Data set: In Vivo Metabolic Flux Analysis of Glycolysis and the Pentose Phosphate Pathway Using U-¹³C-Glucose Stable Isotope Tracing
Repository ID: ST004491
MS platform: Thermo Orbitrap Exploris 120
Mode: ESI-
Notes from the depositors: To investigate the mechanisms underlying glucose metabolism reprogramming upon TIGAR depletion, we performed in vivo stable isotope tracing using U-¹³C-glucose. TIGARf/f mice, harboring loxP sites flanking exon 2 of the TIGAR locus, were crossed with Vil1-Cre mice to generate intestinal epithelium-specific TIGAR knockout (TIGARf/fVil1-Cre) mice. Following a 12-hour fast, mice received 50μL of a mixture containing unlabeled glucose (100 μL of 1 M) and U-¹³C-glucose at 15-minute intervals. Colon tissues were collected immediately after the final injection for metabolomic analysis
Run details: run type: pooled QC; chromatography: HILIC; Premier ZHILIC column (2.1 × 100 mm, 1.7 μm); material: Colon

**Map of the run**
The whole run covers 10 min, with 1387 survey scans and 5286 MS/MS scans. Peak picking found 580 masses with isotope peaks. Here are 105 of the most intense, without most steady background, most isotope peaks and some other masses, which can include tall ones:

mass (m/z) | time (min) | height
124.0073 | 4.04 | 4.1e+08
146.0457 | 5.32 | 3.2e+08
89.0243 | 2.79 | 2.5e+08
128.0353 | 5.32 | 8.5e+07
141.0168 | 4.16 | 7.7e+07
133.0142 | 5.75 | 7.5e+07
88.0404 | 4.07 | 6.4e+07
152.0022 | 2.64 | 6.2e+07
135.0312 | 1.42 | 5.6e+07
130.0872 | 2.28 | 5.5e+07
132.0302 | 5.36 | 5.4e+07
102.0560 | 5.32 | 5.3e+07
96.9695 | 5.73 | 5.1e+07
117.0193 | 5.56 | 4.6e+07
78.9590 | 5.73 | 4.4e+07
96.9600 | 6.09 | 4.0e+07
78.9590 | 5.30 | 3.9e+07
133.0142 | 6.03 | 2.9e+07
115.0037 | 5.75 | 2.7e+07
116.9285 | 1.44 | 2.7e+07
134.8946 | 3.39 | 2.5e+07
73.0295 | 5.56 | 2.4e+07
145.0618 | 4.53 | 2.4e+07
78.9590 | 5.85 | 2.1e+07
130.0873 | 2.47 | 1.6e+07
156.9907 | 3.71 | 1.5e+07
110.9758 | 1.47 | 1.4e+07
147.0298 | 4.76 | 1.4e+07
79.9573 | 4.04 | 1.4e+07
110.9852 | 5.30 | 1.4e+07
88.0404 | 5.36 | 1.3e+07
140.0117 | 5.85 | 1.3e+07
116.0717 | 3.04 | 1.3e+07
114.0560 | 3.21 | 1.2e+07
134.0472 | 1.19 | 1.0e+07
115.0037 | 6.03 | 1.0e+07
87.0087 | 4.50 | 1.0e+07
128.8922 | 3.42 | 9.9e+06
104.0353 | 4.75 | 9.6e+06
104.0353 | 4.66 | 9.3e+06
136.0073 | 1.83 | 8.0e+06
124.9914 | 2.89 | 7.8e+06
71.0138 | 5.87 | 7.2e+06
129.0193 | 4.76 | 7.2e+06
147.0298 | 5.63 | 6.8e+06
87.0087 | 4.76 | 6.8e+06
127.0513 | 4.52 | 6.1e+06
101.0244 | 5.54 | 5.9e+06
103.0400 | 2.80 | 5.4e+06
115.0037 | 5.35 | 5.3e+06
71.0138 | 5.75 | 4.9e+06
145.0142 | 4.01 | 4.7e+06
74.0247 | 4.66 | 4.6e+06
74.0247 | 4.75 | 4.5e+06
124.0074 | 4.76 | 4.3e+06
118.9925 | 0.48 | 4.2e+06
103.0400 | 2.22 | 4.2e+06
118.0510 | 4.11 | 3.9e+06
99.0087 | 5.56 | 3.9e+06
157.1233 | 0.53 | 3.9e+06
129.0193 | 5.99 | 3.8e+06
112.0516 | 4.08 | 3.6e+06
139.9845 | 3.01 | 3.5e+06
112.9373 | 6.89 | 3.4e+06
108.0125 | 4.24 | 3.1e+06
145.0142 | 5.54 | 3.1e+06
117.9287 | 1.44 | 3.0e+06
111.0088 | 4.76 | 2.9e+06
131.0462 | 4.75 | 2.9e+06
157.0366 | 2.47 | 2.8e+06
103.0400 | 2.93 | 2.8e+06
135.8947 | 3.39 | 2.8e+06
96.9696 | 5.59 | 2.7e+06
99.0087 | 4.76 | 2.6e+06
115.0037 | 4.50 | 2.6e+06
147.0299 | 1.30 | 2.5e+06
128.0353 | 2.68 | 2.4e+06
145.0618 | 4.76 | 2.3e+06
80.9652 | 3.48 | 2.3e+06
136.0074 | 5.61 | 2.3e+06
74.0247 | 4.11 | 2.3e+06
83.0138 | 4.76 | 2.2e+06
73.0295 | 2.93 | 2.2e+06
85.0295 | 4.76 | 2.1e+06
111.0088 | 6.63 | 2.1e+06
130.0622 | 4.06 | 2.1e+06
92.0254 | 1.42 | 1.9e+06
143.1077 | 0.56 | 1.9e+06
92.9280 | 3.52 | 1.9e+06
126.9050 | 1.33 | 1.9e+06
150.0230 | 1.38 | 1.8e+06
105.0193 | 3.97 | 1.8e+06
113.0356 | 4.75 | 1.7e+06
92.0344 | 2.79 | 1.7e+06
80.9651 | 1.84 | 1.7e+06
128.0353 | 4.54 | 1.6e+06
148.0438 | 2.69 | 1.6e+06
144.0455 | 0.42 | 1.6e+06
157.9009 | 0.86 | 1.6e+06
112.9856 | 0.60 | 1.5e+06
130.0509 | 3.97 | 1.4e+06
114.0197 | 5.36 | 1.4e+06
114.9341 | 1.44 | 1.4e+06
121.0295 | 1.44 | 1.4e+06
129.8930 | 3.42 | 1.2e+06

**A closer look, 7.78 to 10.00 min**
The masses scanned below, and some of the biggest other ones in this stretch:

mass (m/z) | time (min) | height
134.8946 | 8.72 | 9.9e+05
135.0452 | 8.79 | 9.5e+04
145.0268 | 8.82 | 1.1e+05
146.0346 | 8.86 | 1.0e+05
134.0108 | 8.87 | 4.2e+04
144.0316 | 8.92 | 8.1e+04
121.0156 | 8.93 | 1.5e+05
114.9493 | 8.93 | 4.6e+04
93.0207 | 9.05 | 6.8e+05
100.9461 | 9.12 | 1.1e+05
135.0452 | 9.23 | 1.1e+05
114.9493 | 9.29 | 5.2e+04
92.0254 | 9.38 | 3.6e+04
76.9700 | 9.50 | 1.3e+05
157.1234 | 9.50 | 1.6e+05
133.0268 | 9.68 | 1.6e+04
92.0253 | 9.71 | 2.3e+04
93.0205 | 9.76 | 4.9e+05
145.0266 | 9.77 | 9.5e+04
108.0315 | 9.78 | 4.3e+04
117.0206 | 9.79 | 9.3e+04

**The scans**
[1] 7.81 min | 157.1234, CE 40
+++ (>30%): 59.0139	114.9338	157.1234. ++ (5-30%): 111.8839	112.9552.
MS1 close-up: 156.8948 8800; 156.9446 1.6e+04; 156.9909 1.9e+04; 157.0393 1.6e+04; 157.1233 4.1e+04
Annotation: C9H17O2-; most likely C9H18O2 as [M-H]-. No structure assigned. Estimated probability 0.87. The spectrum may be mixed.
Peak formulas, by exact mass: 59.0139 = C2H3O2- (C7H14 lost); 157.1234 = C9H17O2- precursor
Structure candidates for C9H18O2 [M-H]-, most likely first: 3,5,5-trimethyl-hexanoic acid, CC(CC(=O)O)CC(C)(C)C: 25%; Heptyl acetate, CCCCCCCOC(C)=O: 6%; 4-Methyl-octanoic Acid, CCCCC(C)CCC(=O)O: 4%; 7-methyloctanoic acid, CC(C)CCCCCC(=O)O: 4%; not listed: 61%

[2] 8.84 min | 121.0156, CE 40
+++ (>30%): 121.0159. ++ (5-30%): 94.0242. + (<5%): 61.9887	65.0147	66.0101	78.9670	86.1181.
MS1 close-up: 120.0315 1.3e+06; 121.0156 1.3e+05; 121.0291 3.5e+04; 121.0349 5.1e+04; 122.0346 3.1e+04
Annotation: Best ion formula, uncertain: C4HN4O-.

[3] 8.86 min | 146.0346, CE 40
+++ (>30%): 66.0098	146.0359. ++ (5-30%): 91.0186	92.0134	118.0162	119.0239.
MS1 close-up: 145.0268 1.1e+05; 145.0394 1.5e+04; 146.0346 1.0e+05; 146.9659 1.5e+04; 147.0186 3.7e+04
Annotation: Best ion formula, uncertain: C7H4N3O-. Estimated probability 0.68.

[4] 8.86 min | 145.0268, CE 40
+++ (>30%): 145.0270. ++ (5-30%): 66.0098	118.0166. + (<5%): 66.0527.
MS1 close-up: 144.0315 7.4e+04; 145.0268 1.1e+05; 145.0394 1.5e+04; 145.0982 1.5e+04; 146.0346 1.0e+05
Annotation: Best ion formula, uncertain: C5HN6-.

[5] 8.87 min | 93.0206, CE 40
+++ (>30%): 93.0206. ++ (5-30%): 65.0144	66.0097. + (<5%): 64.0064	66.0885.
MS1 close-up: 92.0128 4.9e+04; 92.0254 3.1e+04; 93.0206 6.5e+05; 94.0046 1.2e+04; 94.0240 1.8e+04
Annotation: C3HN4-; most likely C3H2N4 as [M-H]-. No structure assigned.

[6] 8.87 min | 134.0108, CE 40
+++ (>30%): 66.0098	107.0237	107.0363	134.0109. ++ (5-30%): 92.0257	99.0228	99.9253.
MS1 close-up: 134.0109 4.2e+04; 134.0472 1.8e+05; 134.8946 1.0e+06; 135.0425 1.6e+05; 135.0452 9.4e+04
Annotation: No annotation. The spectrum may be mixed.

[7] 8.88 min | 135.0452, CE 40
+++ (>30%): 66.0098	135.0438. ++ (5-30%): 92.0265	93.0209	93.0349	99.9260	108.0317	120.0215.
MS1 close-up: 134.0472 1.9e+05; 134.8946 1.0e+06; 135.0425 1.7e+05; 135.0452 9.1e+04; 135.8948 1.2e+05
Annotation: C8H7O2-; most likely C8H8O2 as [M-H]-. No structure assigned. The spectrum may be mixed.

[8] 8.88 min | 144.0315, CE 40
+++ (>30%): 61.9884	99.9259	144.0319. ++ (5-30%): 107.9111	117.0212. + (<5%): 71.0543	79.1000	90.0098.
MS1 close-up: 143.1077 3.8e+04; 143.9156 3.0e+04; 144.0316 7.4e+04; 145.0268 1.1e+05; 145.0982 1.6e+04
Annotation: Best ion formula, uncertain: C6H2N5-.

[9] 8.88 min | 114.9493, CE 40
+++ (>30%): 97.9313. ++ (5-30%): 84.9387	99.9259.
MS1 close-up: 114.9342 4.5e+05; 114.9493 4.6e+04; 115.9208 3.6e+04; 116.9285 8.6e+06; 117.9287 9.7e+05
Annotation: Reads as inorganic or metal-containing ion. Estimated probability 0.80. The spectrum may be mixed.

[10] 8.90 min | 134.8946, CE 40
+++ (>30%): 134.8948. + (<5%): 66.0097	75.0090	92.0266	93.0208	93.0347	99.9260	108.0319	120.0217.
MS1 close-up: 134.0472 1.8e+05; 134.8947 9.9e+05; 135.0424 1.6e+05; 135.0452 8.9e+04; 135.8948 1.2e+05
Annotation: Unknown.

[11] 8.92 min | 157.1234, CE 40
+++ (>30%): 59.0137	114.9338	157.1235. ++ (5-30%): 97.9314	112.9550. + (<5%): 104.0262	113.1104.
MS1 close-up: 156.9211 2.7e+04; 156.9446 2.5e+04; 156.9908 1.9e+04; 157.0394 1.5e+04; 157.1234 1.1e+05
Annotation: C9H17O2-; most likely C9H18O2 as [M-H]-. No structure assigned.

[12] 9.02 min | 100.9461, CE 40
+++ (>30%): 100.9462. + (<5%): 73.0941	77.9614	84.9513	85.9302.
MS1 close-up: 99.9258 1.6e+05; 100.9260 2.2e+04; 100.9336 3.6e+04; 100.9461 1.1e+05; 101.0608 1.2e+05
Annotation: Reads as inorganic or metal-containing ion. Estimated probability 0.65. The spectrum may be mixed.

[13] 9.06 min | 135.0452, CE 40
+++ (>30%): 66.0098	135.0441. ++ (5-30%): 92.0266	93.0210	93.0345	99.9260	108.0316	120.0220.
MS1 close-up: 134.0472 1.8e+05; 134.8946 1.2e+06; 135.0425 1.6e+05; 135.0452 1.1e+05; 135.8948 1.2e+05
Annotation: C8H7O2-; most likely C8H8O2 as [M-H]-. No structure assigned. The spectrum may be mixed.

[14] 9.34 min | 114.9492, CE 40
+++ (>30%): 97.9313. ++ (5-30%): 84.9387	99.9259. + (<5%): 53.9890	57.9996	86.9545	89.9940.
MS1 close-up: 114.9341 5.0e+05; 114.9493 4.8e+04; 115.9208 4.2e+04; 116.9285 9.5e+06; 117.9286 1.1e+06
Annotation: Reads as inorganic or metal-containing ion. Estimated probability 0.80. The spectrum may be mixed.

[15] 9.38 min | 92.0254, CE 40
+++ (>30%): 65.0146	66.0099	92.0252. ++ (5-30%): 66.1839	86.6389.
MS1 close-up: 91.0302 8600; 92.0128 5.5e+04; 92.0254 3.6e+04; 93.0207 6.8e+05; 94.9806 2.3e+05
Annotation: C4H2N3-; most likely C4H3N3 as [M-H]-. No structure assigned. Estimated probability 0.99. The spectrum may be mixed.
Peak formulas, by exact mass: 65.0146 = C3HN2- (HCN lost); 92.0252 = C4H2N3- precursor

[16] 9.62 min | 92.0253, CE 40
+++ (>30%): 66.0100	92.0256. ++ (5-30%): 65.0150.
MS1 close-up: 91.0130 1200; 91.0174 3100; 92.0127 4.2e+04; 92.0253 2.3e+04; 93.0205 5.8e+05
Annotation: C4H2N3-; most likely C4H3N3 as [M-H]-. No structure assigned. Estimated probability 0.98.
Peak formulas, by exact mass: 65.0150 = C3HN2- (HCN lost); 92.0256 = C4H2N3- precursor

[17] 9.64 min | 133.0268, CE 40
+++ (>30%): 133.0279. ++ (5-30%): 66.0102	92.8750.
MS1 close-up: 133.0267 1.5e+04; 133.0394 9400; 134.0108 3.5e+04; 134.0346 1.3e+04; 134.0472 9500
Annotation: Ion formula C4HN6-; adduct and structure open. May be an in-source fragment. Estimated probability 0.98.

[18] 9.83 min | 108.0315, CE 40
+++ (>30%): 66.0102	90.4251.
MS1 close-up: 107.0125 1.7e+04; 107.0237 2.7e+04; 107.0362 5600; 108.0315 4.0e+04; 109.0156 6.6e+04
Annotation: Ion formula C3H2N5-; adduct and structure open. May be an in-source fragment. Estimated probability 0.94.

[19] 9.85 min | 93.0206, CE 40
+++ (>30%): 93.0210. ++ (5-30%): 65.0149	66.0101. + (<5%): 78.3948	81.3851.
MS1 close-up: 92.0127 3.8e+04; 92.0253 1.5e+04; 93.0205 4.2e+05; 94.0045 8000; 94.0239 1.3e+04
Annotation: C3HN4-; most likely C3H2N4 as [M-H]-. No structure assigned.

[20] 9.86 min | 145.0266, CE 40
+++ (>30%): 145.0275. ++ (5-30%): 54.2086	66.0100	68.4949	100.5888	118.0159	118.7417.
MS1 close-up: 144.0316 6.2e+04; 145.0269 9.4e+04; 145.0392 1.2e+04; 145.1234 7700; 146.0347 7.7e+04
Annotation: Best ion formula, uncertain: C5HN6-.

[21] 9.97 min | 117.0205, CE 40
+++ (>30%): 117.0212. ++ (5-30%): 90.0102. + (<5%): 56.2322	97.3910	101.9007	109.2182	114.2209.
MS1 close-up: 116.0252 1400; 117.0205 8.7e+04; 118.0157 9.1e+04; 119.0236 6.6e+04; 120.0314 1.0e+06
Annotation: Ion formula C5HN4-; adduct and structure open. This scan alone may not settle the call.

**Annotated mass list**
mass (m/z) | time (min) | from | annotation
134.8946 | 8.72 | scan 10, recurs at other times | not assigned (perhaps background, or a peak's tail)
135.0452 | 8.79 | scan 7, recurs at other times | probably C8H8O2 [M-H]- (the spectrum may be mixed) (perhaps background, or a peak's tail)
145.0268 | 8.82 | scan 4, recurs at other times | tentatively C5HN6- (perhaps background, or a peak's tail)
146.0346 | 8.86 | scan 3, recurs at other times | tentatively C7H4N3O- (perhaps background, or a peak's tail)
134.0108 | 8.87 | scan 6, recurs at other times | not assigned (perhaps background, or a peak's tail)
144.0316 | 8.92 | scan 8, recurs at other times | tentatively C6H2N5- (perhaps background, or a peak's tail)
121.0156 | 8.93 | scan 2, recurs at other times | tentatively C4HN4O- (perhaps background, or a peak's tail)
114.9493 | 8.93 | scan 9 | probably an inorganic or metal-containing ion
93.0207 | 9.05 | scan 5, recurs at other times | probably C3H2N4 [M-H]- (perhaps background, or a peak's tail)
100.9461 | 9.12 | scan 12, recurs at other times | probably an inorganic or metal-containing ion (perhaps background, or a peak's tail)
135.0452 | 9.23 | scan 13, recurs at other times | probably C8H8O2 [M-H]- (the spectrum may be mixed) (perhaps background, or a peak's tail)
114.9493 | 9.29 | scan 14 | probably an inorganic or metal-containing ion
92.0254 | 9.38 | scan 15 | probably C4H3N3 [M-H]- (the spectrum may be mixed)
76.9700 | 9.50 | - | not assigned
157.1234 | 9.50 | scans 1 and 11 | probably C9H18O2 [M-H]- (the spectrum may be mixed)
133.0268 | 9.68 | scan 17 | probably C4HN6-
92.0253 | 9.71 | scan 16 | probably C4H3N3 [M-H]-
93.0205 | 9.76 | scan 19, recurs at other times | probably C3H2N4 [M-H]- (perhaps background, or a peak's tail)
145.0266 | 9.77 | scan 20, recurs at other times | tentatively C5HN6- (perhaps background, or a peak's tail)
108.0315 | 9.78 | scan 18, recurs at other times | probably C3H2N5- (perhaps background, or a peak's tail)
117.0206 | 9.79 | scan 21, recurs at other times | probably C5HN4- (perhaps background, or a peak's tail)